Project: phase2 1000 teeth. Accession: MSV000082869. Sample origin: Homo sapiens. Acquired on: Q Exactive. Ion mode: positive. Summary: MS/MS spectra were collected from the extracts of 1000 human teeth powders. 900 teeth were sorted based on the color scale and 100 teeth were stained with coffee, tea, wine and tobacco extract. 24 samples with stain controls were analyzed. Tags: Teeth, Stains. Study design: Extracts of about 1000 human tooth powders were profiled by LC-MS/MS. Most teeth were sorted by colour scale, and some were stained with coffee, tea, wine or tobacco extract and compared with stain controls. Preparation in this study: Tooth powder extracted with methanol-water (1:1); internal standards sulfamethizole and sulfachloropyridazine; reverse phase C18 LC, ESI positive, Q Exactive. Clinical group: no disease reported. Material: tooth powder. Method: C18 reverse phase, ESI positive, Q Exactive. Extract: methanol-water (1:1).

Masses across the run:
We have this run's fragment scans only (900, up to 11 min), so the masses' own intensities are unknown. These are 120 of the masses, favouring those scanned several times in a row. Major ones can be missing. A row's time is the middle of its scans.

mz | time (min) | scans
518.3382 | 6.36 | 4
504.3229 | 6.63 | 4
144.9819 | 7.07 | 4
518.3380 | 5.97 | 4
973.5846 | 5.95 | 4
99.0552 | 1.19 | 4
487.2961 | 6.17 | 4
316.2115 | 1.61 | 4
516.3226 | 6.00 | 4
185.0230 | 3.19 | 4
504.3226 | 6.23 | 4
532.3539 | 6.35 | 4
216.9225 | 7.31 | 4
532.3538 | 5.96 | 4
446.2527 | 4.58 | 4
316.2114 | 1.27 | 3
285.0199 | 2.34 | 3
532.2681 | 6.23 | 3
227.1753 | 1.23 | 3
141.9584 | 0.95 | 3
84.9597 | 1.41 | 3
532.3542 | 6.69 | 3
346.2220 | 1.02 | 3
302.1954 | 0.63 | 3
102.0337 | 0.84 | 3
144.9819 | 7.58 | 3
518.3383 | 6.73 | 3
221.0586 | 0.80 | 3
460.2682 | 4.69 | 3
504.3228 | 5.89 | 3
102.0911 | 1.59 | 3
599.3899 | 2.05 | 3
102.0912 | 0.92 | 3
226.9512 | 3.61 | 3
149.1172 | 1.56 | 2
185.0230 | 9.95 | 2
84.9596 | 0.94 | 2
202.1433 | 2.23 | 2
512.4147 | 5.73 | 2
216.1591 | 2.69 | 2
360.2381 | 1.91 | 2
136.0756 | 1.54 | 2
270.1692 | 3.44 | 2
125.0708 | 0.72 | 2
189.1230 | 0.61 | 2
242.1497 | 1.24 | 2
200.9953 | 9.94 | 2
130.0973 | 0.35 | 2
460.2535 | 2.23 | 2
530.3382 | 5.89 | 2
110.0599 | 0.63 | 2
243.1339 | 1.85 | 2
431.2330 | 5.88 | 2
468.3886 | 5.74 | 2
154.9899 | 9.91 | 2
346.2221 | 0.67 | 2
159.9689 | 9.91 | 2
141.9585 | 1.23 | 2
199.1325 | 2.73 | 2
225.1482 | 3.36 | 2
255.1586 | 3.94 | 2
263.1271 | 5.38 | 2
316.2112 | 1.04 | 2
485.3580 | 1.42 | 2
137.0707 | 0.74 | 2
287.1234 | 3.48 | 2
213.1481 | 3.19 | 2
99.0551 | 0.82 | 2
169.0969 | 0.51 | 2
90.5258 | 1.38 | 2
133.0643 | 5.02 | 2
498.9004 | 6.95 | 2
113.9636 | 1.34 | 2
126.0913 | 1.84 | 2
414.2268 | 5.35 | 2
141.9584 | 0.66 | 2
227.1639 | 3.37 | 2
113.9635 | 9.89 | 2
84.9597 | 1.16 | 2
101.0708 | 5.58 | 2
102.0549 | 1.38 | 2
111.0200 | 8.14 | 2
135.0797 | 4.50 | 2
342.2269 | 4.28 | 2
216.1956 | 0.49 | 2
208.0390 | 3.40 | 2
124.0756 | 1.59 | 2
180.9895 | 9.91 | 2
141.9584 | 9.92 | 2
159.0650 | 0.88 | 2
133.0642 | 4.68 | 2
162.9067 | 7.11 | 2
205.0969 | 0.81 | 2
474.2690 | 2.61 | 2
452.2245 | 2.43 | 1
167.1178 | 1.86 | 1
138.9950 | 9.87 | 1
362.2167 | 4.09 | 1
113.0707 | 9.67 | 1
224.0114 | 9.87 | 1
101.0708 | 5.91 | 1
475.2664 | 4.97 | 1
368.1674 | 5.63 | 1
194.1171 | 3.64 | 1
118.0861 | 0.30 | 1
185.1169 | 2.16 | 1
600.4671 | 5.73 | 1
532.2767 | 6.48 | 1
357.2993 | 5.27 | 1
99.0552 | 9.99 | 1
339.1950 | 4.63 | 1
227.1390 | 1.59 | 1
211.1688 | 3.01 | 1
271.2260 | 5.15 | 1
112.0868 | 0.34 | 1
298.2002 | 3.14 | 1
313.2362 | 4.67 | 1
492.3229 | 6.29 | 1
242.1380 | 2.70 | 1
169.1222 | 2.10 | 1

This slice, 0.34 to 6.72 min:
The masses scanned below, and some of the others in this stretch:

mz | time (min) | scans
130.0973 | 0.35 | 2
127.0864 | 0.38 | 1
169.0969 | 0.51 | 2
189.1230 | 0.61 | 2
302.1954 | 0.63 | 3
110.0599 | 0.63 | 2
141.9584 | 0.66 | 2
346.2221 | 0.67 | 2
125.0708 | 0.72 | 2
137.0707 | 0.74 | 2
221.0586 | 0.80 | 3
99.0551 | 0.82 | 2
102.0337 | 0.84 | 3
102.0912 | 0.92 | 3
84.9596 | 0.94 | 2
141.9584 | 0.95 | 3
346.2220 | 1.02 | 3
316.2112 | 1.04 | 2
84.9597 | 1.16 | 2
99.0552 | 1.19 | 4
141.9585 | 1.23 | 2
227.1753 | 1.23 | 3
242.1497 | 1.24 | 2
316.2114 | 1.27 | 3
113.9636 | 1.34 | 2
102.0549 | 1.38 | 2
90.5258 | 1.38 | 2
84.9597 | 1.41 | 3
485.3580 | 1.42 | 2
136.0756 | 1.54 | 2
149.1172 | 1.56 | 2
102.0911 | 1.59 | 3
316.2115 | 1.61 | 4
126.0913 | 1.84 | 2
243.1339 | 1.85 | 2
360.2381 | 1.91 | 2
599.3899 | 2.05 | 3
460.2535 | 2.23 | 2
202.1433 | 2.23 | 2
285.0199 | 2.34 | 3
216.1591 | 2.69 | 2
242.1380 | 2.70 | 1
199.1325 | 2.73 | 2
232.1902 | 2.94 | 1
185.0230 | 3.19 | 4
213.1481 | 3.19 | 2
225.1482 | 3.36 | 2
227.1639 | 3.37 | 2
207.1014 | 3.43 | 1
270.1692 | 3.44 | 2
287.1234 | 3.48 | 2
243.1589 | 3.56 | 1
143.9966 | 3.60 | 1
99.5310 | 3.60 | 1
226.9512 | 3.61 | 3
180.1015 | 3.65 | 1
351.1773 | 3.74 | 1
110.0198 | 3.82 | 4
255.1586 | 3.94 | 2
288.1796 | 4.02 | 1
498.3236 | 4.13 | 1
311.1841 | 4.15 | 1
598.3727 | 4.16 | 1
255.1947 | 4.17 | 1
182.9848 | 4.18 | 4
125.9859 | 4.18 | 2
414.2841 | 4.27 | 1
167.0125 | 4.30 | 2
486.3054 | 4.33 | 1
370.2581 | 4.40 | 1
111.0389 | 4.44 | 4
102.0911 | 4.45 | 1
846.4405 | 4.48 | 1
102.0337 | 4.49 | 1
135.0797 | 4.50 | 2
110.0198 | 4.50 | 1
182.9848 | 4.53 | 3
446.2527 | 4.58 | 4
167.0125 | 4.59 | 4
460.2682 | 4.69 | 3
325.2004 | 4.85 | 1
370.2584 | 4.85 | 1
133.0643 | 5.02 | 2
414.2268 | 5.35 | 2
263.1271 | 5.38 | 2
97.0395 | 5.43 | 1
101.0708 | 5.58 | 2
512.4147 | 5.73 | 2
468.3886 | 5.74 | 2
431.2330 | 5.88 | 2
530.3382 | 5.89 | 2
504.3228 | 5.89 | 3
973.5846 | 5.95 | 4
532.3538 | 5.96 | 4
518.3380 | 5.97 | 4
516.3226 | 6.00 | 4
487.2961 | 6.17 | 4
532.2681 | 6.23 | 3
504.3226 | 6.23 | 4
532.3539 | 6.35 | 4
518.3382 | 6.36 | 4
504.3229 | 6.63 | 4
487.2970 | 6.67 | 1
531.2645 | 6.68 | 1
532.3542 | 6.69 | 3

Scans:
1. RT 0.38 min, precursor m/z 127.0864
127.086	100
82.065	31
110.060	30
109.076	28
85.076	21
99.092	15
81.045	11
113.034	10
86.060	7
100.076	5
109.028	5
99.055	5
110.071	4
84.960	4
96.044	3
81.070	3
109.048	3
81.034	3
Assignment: Composition C6H11N2O+; not identified further. Estimated probability 0.99.
Peak formulas, by exact mass:
- 127.086 = C6H11N2O+ (precursor)
- 110.060 = C6H8NO+ loss of NH3
- 109.076 = C6H9N2+ loss of H2O
- 100.076 = C5H10NO+ loss of HCN
- 99.092 = C5H11N2+ loss of CO
- 99.055 = C4H7N2O+ loss of C2H4
- 96.044 = C5H6NO+ loss of CH5N
- 86.060 = C4H8NO+ loss of C2H3N
- 85.076 = C4H9N2+ loss of C2H2O
- 82.065 = C5H8N+ loss of CH3NO
- 81.045 = C4H5N2+ loss of C2H6O
- 81.034 = C5H5O+ loss of CH6N2

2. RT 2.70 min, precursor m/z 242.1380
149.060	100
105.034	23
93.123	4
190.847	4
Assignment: Composition C12H20NO4+; not identified further. Estimated probability 0.94.
Peak formulas, by exact mass:
- 149.060 = C9H9O2+
- 105.034 = C7H5O+
Structure candidates for C12H16O4 [M+NH4]+, most likely first:
- 0.14 2-(2-methoxyethoxy)ethyl benzoate, COCCOCCOC(=O)c1ccccc1
- 0.05 2-(ethoxymethoxy)ethyl benzoate, CCOCOCCOC(=O)c1ccccc1
- 0.81 not listed

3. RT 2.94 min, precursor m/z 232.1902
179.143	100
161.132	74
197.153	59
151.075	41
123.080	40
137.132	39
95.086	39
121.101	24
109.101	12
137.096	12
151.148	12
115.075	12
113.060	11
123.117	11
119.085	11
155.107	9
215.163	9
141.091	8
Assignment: C12H26NO3+; most likely C12H22O3 as [M+NH4]+. No structure assigned. Estimated probability 0.98.
Peak formulas, by exact mass:
- 215.163 = C12H23O3+ loss of NH3
- 197.153 = C12H21O2+ loss of H2O + NH3
- 179.143 = C12H19O+ loss of 2 H2O + NH3
- 161.132 = C12H17+
- 155.107 = C9H15O2+
- 151.148 = C11H19+
- 137.132 = C10H17+
- 137.096 = C9H13O+
- 123.117 = C9H15+
- 123.080 = C8H11O+
- 121.101 = C9H13+
- 119.085 = C9H11+
- 115.075 = C6H11O2+
- 113.060 = C6H9O2+
- 109.101 = C8H13+
- 95.086 = C7H11+

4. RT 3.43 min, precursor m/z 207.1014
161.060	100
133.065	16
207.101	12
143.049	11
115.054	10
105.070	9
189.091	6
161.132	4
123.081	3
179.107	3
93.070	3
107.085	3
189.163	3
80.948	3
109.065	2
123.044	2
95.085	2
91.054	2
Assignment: Composition C12H15O3+; not identified further. Estimated probability 1.00.
Peak formulas, by exact mass:
- 207.101 = C12H15O3+ (precursor)
- 189.091 = C12H13O2+ loss of H2O
- 161.060 = C10H9O2+ loss of C2H6O
- 143.049 = C10H7O+
- 133.065 = C9H9O+ loss of C3H6O2
- 115.054 = C9H7+ loss of C3H8O3
- 105.070 = C8H9+

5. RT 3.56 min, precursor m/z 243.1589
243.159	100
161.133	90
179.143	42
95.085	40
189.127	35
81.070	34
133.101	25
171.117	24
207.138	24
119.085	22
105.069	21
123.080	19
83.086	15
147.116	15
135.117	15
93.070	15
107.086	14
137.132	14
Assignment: A weak lead: FA 13:2;O2, C13H22O4, [M+H]+. Estimated probability 0.51.
Peak formulas, by exact mass:
- 243.159 = C13H23O4+ (precursor)
- 207.138 = C13H19O2+ loss of 2 H2O
- 189.127 = C13H17O+ loss of 3 H2O
- 179.143 = C12H19O+ loss of CH2O2 + H2O
- 171.117 = C13H15+
- 161.133 = C12H17+
- 147.116 = C11H15+
- 137.132 = C10H17+
- 135.117 = C10H15+
- 133.101 = C10H13+
- 123.080 = C8H11O+
- 119.085 = C9H11+
- 107.086 = C8H11+
- 105.069 = C8H9+
- 95.085 = C7H11+
- 93.070 = C7H9+
- 83.086 = C6H11+
- 81.070 = C6H9+

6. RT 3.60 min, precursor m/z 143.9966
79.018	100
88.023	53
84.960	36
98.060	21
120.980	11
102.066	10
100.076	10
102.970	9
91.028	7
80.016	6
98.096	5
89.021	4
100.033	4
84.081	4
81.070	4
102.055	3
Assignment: Small ions: 79.018 C5H3O+.

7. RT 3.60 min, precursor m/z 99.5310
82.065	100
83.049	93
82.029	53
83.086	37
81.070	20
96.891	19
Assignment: Unknown.

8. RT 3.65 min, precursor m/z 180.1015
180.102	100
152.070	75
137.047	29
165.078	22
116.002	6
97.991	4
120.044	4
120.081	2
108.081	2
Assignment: [M+H]+ of C10H13NO2; best candidate, uncertain: ethyl 4-(methylamino)benzoate, CCOC(=O)c1ccc(NC)cc1. Estimated probability 0.54. Likely class: Benzene and substituted derivatives.
Peak formulas, by exact mass:
- 180.102 = C10H14NO2+ (precursor)
- 165.078 = C9H11NO2+•
- 152.070 = C8H10NO2+ loss of C2H4
- 137.047 = C7H7NO2+•
- 120.044 = C7H6NO+ loss of C3H8O
Structure candidates for C10H13NO2 [M+H]+, most likely first:
- 0.54 ethyl 4-(methylamino)benzoate, CCOC(=O)c1ccc(NC)cc1
- 0.46 not listed

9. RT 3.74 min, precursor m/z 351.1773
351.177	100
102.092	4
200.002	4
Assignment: Composition C17H28NaO6+; not identified further. This ion alone may not settle the call.

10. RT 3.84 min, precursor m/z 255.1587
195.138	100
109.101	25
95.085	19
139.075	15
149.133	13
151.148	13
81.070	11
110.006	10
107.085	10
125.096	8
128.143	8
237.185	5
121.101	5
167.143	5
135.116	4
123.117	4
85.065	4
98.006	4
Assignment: Mass differences fit C2H4O2 to 195.138, C6H10O4 to 109.101. Candidate ion formulas, none certain: C14H23O4+, score 0.86. If C14H23O4+: fragments: 195.138 C12H19O2+, 167.143 C11H19O+, 151.148 C11H19+, 149.133 C11H17+, 139.075 C8H11O2+, 135.116 C10H15+, 125.096 C8H13O+, 123.117 C9H15+, 121.101 C9H13+, 109.101 C8H13+, 107.085 C8H11+, 95.085 C7H11+, 85.065 C5H9O+, 81.070 C6H9+.

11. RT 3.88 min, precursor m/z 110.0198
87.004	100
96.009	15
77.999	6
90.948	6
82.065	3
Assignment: Likely inorganic or metal-containing ion. Estimated probability 0.92.

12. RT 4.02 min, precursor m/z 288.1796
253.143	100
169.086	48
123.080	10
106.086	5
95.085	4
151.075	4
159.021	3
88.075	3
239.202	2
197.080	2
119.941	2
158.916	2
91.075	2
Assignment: C14H26NO5+; most likely C14H22O5 as [M+NH4]+. No structure assigned. Estimated probability 0.83.
Peak formulas, by exact mass:
- 253.143 = C14H21O4+ loss of H2O + NH3
- 169.086 = C9H13O3+
- 123.080 = C8H11O+
- 95.085 = C7H11+

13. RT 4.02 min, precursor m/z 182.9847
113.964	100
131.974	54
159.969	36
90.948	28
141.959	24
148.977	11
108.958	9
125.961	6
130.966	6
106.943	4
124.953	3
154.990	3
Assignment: Likely iron adduct ion: FeC5H7N2O2+. Estimated probability 0.91.

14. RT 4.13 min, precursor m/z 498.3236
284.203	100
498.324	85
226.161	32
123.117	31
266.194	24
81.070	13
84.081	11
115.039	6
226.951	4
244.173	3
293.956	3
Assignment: Candidate ion formulas, none certain: C27H48NO5S+, score 0.71. Top candidate: [M+H]+ of C27H47NO5S. If C27H48NO5S+: fragment formulas: 284.203 C16H30NOS+, 266.194 C16H28NS+, 226.161 C13H24NS+, 123.117 C9H15+, 115.039 C5H7O3+, 84.081 C5H10N+, 81.070 C6H9+.

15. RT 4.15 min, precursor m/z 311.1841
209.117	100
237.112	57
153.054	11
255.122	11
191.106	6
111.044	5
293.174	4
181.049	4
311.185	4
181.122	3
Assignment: Ion formula probably C17H27O5+. Estimated probability 0.83.
Peak formulas, by exact mass:
- 311.185 = C17H27O5+ (precursor)
- 293.174 = C17H25O4+ loss of H2O
- 255.122 = C13H19O5+ loss of C4H8
- 237.112 = C13H17O4+ loss of C4H10O
- 209.117 = C12H17O3+
- 191.106 = C12H15O2+
- 181.049 = C9H9O4+
- 153.054 = C8H9O3+
- 111.044 = C6H7O2+

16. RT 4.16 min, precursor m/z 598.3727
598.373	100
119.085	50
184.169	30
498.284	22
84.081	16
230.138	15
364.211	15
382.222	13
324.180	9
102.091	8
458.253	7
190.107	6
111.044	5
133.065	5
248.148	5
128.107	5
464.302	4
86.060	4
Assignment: Small ions: 119.085 C9H11+, 86.060 C4H8NO+, 84.081 C5H10N+. Candidate ion formulas, none certain: C35H52NO7+, score 0.28.

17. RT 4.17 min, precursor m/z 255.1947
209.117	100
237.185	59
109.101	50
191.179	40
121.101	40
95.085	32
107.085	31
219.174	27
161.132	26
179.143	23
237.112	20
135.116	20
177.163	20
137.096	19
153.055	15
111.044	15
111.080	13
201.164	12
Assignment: Composition C15H27O3+; not identified further. Estimated probability 1.00.
Peak formulas, by exact mass:
- 237.185 = C15H25O2+ loss of H2O
- 219.174 = C15H23O+ loss of 2 H2O
- 201.164 = C15H21+ loss of 3 H2O
- 191.179 = C14H23+ loss of CH2O2 + H2O
- 179.143 = C12H19O+ loss of C3H8O2
- 177.163 = C13H21+ loss of C2H6O3
- 161.132 = C12H17+
- 137.096 = C9H13O+
- 135.116 = C10H15+
- 121.101 = C9H13+
- 111.080 = C7H11O+
- 111.044 = C6H7O2+
- 109.101 = C8H13+
- 107.085 = C8H11+
- 95.085 = C7H11+

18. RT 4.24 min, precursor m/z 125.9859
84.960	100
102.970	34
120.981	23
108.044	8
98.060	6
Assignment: Likely calcium adduct ion: CaC3H4NO2+. Estimated probability 0.65.

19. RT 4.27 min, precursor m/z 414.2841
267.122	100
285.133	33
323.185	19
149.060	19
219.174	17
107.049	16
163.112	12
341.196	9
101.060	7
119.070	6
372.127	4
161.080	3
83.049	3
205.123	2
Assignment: Composition C22H40NO6+; not identified further. Much of the strong signal is not assigned to this ion.

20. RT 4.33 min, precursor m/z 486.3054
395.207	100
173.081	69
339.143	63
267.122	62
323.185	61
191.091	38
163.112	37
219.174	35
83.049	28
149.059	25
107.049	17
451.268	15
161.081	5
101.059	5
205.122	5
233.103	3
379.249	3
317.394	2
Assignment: C25H44NO8+; most likely C25H40O8 as [M+NH4]+. No structure assigned. Estimated probability 0.78.
Peak formulas, by exact mass:
- 451.268 = C25H39O7+ loss of H2O + NH3
- 323.185 = C18H27O5+
- 267.122 = C14H19O5+
- 219.174 = C15H23O+
- 205.122 = C13H17O2+
- 191.091 = C8H15O5+
- 173.081 = C8H13O4+
- 163.112 = C11H15O+
- 161.081 = C7H13O4+
- 149.059 = C9H9O2+
- 107.049 = C7H7O+
- 101.059 = C5H9O2+
- 83.049 = C5H7O+

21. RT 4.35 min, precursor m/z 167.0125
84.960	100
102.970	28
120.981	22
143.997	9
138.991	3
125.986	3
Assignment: Likely inorganic or metal-containing ion. Estimated probability 0.80.

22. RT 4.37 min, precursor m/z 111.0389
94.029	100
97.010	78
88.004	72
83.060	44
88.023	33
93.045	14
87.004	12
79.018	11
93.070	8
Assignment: Unknown.

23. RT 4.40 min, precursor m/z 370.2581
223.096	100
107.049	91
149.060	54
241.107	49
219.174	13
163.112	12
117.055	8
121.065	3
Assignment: Composition C20H36NO5+; not identified further. Estimated probability 0.98.
Peak formulas, by exact mass:
- 241.107 = C12H17O5+
- 219.174 = C15H23O+
- 163.112 = C11H15O+
- 149.060 = C9H9O2+
- 117.055 = C5H9O3+
- 107.049 = C7H7O+

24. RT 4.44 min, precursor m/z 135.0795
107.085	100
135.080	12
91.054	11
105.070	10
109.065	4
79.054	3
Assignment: C9H11O+; most likely C9H10O as [M+H]+. No structure assigned. Estimated probability 0.88. Likely class: Benzene and substituted derivatives.
Peak formulas, by exact mass:
- 135.080 = C9H11O+ (precursor)
- 109.065 = C7H9O+ loss of C2H2
- 107.085 = C8H11+ loss of CO
- 105.070 = C8H9+ loss of CH2O
- 91.054 = C7H7+ loss of C2H4O
Structure candidates for C9H10O [M+H]+, most likely first:
- 0.15 3,4-Dimethylbenzaldehyde, Cc1ccc(C=O)cc1C
- 0.07 2,4-Dimethylbenzaldehyde, Cc1ccc(C=O)c(C)c1
- 0.04 3,5-Dimethylbenzaldehyde, Cc1cc(C)cc(C=O)c1
- 0.74 not listed

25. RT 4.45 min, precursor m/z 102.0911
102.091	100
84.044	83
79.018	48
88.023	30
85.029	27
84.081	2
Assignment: Ion formula probably C5H12NO+.

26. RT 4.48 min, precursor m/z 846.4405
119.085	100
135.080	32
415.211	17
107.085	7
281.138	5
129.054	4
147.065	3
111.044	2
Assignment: [2M+NH4]+ of C24H30O6; a weak lead is Dimethyldibenzylidene sorbitol, Cc1ccc(C2OC3COC(c4ccc(C)c(C)c4)OC3C(C(O)CO)O2)cc1C or something close to it. This ion alone may not settle the call. Estimated probability 0.52.
Peak formulas, by exact mass:
- 415.211 = C24H31O6+
- 281.138 = C15H21O5+
- 135.080 = C9H11O+
- 119.085 = C9H11+
- 107.085 = C8H11+

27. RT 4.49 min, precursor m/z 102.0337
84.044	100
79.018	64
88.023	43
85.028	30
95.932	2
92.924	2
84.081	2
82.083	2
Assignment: Not annotated.

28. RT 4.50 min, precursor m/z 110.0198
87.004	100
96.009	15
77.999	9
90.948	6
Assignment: Likely inorganic or metal-containing ion. Estimated probability 0.92.

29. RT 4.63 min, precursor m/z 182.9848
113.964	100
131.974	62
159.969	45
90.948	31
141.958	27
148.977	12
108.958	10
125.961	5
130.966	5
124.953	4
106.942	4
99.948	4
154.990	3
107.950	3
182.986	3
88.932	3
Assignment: Likely iron adduct ion: FeC5H7N2O2+. Estimated probability 0.91.

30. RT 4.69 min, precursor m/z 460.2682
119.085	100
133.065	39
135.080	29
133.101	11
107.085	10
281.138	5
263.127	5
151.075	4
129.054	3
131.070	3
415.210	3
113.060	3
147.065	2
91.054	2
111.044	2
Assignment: C26H38NO6+; most likely C26H34O6 as [M+NH4]+. No structure assigned. A better scan would help confirm this. Estimated probability 0.76.
Peak formulas, by exact mass:
- 281.138 = C15H21O5+
- 263.127 = C15H19O4+
- 135.080 = C9H11O+
- 133.101 = C10H13+
- 133.065 = C9H9O+
- 119.085 = C9H11+
- 107.085 = C8H11+

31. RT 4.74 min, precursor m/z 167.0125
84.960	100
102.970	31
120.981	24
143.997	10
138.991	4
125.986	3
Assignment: Likely inorganic or metal-containing ion. Estimated probability 0.80.

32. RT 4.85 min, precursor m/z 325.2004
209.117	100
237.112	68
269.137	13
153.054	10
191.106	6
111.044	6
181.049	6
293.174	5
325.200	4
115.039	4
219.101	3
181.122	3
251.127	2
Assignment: C18H29O5+; most likely C18H28O5 as [M+H]+. No structure assigned. Estimated probability 0.84.
Peak formulas, by exact mass:
- 325.200 = C18H29O5+ (precursor)
- 293.174 = C17H25O4+ loss of CH4O
- 269.137 = C14H21O5+ loss of C4H8
- 237.112 = C13H17O4+ loss of C5H12O
- 209.117 = C12H17O3+
- 191.106 = C12H15O2+
- 181.049 = C9H9O4+
- 153.054 = C8H9O3+
- 111.044 = C6H7O2+

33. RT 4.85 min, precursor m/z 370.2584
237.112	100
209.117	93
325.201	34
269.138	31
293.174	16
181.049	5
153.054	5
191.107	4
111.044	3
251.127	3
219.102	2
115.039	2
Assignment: Ion formula probably C20H36NO5+. Estimated probability 0.58.
Peak formulas, by exact mass:
- 325.201 = C18H29O5+ loss of C2H7N
- 293.174 = C17H25O4+
- 269.138 = C14H21O5+
- 209.117 = C12H17O3+
- 181.049 = C9H9O4+
- 153.054 = C8H9O3+

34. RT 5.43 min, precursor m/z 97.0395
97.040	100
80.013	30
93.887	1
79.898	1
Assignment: C4H5N2O+; most likely C4H4N2O as [M+H]+. No structure assigned. Estimated probability 0.94.
Peak formulas, by exact mass:
- 97.040 = C4H5N2O+ (precursor)
- 80.013 = C4H2NO+ loss of NH3
Structure candidates for C4H4N2O [M+H]+, most likely first:
- 0.28 Pyrimidone, Oc1ncccn1
- 0.72 not listed

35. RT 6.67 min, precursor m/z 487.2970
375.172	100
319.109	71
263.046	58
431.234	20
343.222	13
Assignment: [M+H]+ of C29H43O4P; best candidate, uncertain: CC(C)(C)c1cc2c(c(C(C)(C)C)c1)OP(=O)(O)Oc1c(cc(C(C)(C)C)cc1C(C)(C)C)C2. Estimated probability 0.54. Likely class: Organic phosphoric acids and derivatives.
Peak formulas, by exact mass:
- 431.234 = C25H36O4P+ loss of C4H8
- 375.172 = C21H28O4P+
- 319.109 = C17H20O4P+
- 263.046 = C13H12O4P+
Structure candidates for C29H43O4P [M+H]+, most likely first:
- 0.54 CC(C)(C)c1cc2c(c(C(C)(C)C)c1)OP(=O)(O)Oc1c(cc(C(C)(C)C)cc1C(C)(C)C)C2
- 0.04 CC(C)(C)c1ccc2c(C(C)(C)C)c1Cc1c(C(C)(C)C)ccc(c1C(C)(C)C)OP(=O)(O)O2
- 0.04 COP1(=O)Oc2c(cc(C(C)(C)C)cc2C(C)(C)C)-c2cc(C(C)(C)C)cc(C(C)(C)C)c2O1
- 0.04 CC(C)(C)c1cc2c(c(C(C)(C)C)c1)Cc1c(cc(C(C)(C)C)cc1C(C)(C)C)OP(=O)(O)O2
- 0.34 not listed

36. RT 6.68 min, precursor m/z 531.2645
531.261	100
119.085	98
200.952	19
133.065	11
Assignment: Elutes with scan 35, and the two masses fit one molecule, C29H43O4P, as [M+H]+ there and [M+2Na-H]+ here. Going by this scan only: Level 4: C22H42O14 | [M+H]+.
Peak formulas, by exact mass:
- 531.261 = C22H43O14+ (precursor)
- 133.065 = C9H9O+
- 119.085 = C9H11+

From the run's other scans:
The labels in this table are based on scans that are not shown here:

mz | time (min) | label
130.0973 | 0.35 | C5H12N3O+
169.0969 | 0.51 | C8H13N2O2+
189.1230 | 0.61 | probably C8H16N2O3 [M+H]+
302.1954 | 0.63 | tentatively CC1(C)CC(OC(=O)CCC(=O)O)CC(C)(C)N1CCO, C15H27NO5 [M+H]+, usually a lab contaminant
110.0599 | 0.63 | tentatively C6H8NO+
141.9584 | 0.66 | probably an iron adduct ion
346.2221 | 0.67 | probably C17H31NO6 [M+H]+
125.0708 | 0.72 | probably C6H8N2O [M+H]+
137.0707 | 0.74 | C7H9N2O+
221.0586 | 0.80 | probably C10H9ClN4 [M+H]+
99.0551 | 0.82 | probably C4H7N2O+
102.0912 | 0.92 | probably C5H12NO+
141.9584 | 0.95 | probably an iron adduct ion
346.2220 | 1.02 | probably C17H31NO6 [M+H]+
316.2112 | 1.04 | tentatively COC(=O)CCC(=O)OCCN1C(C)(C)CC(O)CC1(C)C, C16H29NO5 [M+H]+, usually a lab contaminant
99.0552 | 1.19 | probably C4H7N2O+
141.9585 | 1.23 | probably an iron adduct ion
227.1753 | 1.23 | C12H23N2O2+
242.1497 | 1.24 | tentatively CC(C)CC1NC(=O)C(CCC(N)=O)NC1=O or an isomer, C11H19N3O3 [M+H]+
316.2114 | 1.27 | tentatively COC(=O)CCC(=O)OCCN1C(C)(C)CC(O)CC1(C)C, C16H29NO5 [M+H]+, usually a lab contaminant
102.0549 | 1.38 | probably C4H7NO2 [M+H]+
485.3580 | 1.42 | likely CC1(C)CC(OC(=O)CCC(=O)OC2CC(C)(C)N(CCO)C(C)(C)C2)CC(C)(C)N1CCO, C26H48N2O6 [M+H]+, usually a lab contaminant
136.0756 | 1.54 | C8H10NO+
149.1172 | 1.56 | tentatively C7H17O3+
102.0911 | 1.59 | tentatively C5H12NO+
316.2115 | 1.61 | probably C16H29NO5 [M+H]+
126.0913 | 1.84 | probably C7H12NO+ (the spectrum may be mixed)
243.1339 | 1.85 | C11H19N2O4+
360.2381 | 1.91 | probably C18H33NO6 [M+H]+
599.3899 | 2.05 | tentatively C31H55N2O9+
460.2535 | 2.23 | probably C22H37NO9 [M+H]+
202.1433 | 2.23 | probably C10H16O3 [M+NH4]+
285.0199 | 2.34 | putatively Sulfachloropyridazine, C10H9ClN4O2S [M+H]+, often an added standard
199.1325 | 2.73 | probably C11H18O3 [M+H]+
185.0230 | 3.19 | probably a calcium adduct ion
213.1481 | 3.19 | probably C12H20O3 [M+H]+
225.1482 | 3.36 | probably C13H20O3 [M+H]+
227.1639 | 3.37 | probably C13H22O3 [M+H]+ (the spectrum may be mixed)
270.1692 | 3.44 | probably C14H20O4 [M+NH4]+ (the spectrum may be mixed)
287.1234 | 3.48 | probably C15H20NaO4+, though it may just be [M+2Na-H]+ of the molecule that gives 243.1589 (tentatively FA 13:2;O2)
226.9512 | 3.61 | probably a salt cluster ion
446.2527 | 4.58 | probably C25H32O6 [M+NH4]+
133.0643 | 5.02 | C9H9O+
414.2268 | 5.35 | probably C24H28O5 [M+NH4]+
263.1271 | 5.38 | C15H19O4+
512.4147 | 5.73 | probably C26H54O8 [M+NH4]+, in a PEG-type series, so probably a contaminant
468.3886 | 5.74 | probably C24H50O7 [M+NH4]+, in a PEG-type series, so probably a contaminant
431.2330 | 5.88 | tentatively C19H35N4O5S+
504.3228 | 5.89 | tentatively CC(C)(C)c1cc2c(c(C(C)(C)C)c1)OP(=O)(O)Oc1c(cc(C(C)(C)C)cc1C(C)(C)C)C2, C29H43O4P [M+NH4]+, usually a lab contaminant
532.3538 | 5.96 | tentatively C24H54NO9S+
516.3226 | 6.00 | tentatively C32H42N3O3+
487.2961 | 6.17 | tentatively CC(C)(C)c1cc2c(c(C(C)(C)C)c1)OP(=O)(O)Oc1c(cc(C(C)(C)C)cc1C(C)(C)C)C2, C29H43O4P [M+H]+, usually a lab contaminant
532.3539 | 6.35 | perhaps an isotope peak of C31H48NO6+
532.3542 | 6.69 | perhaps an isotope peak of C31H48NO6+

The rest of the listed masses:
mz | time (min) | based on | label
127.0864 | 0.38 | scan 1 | C6H11N2O+
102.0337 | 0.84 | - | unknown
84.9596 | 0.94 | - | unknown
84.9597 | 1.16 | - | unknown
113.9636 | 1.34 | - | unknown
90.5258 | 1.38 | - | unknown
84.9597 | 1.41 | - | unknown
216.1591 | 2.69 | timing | probably [M+NH4]+ of the molecule that gives 199.1325 (C11H18O3)
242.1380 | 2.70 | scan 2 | C12H20NO4+
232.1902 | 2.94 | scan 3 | probably C12H22O3 [M+NH4]+
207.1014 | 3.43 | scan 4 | C12H15O3+
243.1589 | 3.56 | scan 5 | tentatively FA 13:2;O2, C13H22O4 [M+H]+
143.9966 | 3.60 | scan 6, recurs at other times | unknown (perhaps background, or a peak's tail)
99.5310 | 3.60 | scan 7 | unknown
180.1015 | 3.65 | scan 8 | tentatively ethyl 4-(methylamino)benzoate, C10H13NO2 [M+H]+
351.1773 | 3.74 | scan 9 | probably C17H28NaO6+
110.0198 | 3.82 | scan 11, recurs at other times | probably an inorganic or metal-containing ion (perhaps background, or a peak's tail)
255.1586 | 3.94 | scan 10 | unknown
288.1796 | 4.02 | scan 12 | probably C14H22O5 [M+NH4]+
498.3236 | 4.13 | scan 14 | unknown
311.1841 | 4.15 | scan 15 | tentatively C17H27O5+
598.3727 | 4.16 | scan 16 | unknown
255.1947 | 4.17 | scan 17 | C15H27O3+
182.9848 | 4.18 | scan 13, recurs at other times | probably an iron adduct ion (perhaps background, or a peak's tail)
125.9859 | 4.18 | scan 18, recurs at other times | probably a calcium adduct ion (perhaps background, or a peak's tail)
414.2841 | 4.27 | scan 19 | probably C22H40NO6+ (the spectrum may be mixed)
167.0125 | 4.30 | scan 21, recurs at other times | probably an inorganic or metal-containing ion (perhaps background, or a peak's tail)
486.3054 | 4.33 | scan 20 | probably C25H40O8 [M+NH4]+
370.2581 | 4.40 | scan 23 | C20H36NO5+
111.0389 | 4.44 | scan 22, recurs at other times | unknown (perhaps background, or a peak's tail)
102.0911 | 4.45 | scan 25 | tentatively C5H12NO+
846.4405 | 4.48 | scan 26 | tentatively Dimethyldibenzylidene sorbitol or an isomer, C24H30O6 [2M+NH4]+
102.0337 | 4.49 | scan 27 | unknown
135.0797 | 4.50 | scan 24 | probably C9H10O [M+H]+
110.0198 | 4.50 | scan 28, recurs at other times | probably an inorganic or metal-containing ion (perhaps background, or a peak's tail)
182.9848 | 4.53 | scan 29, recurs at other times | probably an iron adduct ion (perhaps background, or a peak's tail)
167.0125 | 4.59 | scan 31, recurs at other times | probably an inorganic or metal-containing ion (perhaps background, or a peak's tail)
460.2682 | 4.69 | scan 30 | probably C26H34O6 [M+NH4]+
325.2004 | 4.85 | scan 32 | probably C18H28O5 [M+H]+
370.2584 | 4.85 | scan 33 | tentatively C20H36NO5+
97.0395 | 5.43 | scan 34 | probably C4H4N2O [M+H]+
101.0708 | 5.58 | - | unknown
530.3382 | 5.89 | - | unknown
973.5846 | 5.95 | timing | probably [2M+H]+ of the molecule that gives 504.3228 (C29H43O4P), usually a lab contaminant
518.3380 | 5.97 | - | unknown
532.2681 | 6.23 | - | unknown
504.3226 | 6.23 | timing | probably [M+NH4]+ of the molecule that gives 487.2961 (C29H43O4P), usually a lab contaminant
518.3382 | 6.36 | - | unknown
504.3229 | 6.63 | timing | probably [M+NH4]+ of the molecule that gives 487.2970 (C29H43O4P), usually a lab contaminant
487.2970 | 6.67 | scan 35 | tentatively CC(C)(C)c1cc2c(c(C(C)(C)C)c1)OP(=O)(O)Oc1c(cc(C(C)(C)C)cc1C(C)(C)C)C2, C29H43O4P [M+H]+, usually a lab contaminant
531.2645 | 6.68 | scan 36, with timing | probably C22H42O14 [M+H]+, though it may just be [M+2Na-H]+ of the molecule that gives 487.2970 (C29H43O4P), usually a lab contaminant

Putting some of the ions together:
- At 2.73 min, 2 masses probably come from one molecule, C11H18O3: 199.1325 [M+H]+ and 216.1591 [M+NH4]+.
- At 5.89 min, 2 masses probably come from one molecule, tentatively CC(C)(C)c1cc2c(c(C(C)(C)C)c1)OP(=O)(O)Oc1c(cc(C(C)(C)C)cc1C(C)(C)C)C2 (C29H43O4P), usually a lab contaminant: 504.3228 [M+NH4]+ and 973.5846 [2M+H]+.
- At 6.17 min, 2 masses probably come from one molecule, tentatively CC(C)(C)c1cc2c(c(C(C)(C)C)c1)OP(=O)(O)Oc1c(cc(C(C)(C)C)cc1C(C)(C)C)C2 (C29H43O4P), usually a lab contaminant: 487.2961 [M+H]+ and 504.3226 [M+NH4]+.
- At 6.67 min, 2 masses probably come from one molecule, tentatively CC(C)(C)c1cc2c(c(C(C)(C)C)c1)OP(=O)(O)Oc1c(cc(C(C)(C)C)cc1C(C)(C)C)C2 (C29H43O4P), usually a lab contaminant: 487.2970 [M+H]+ and 504.3229 [M+NH4]+.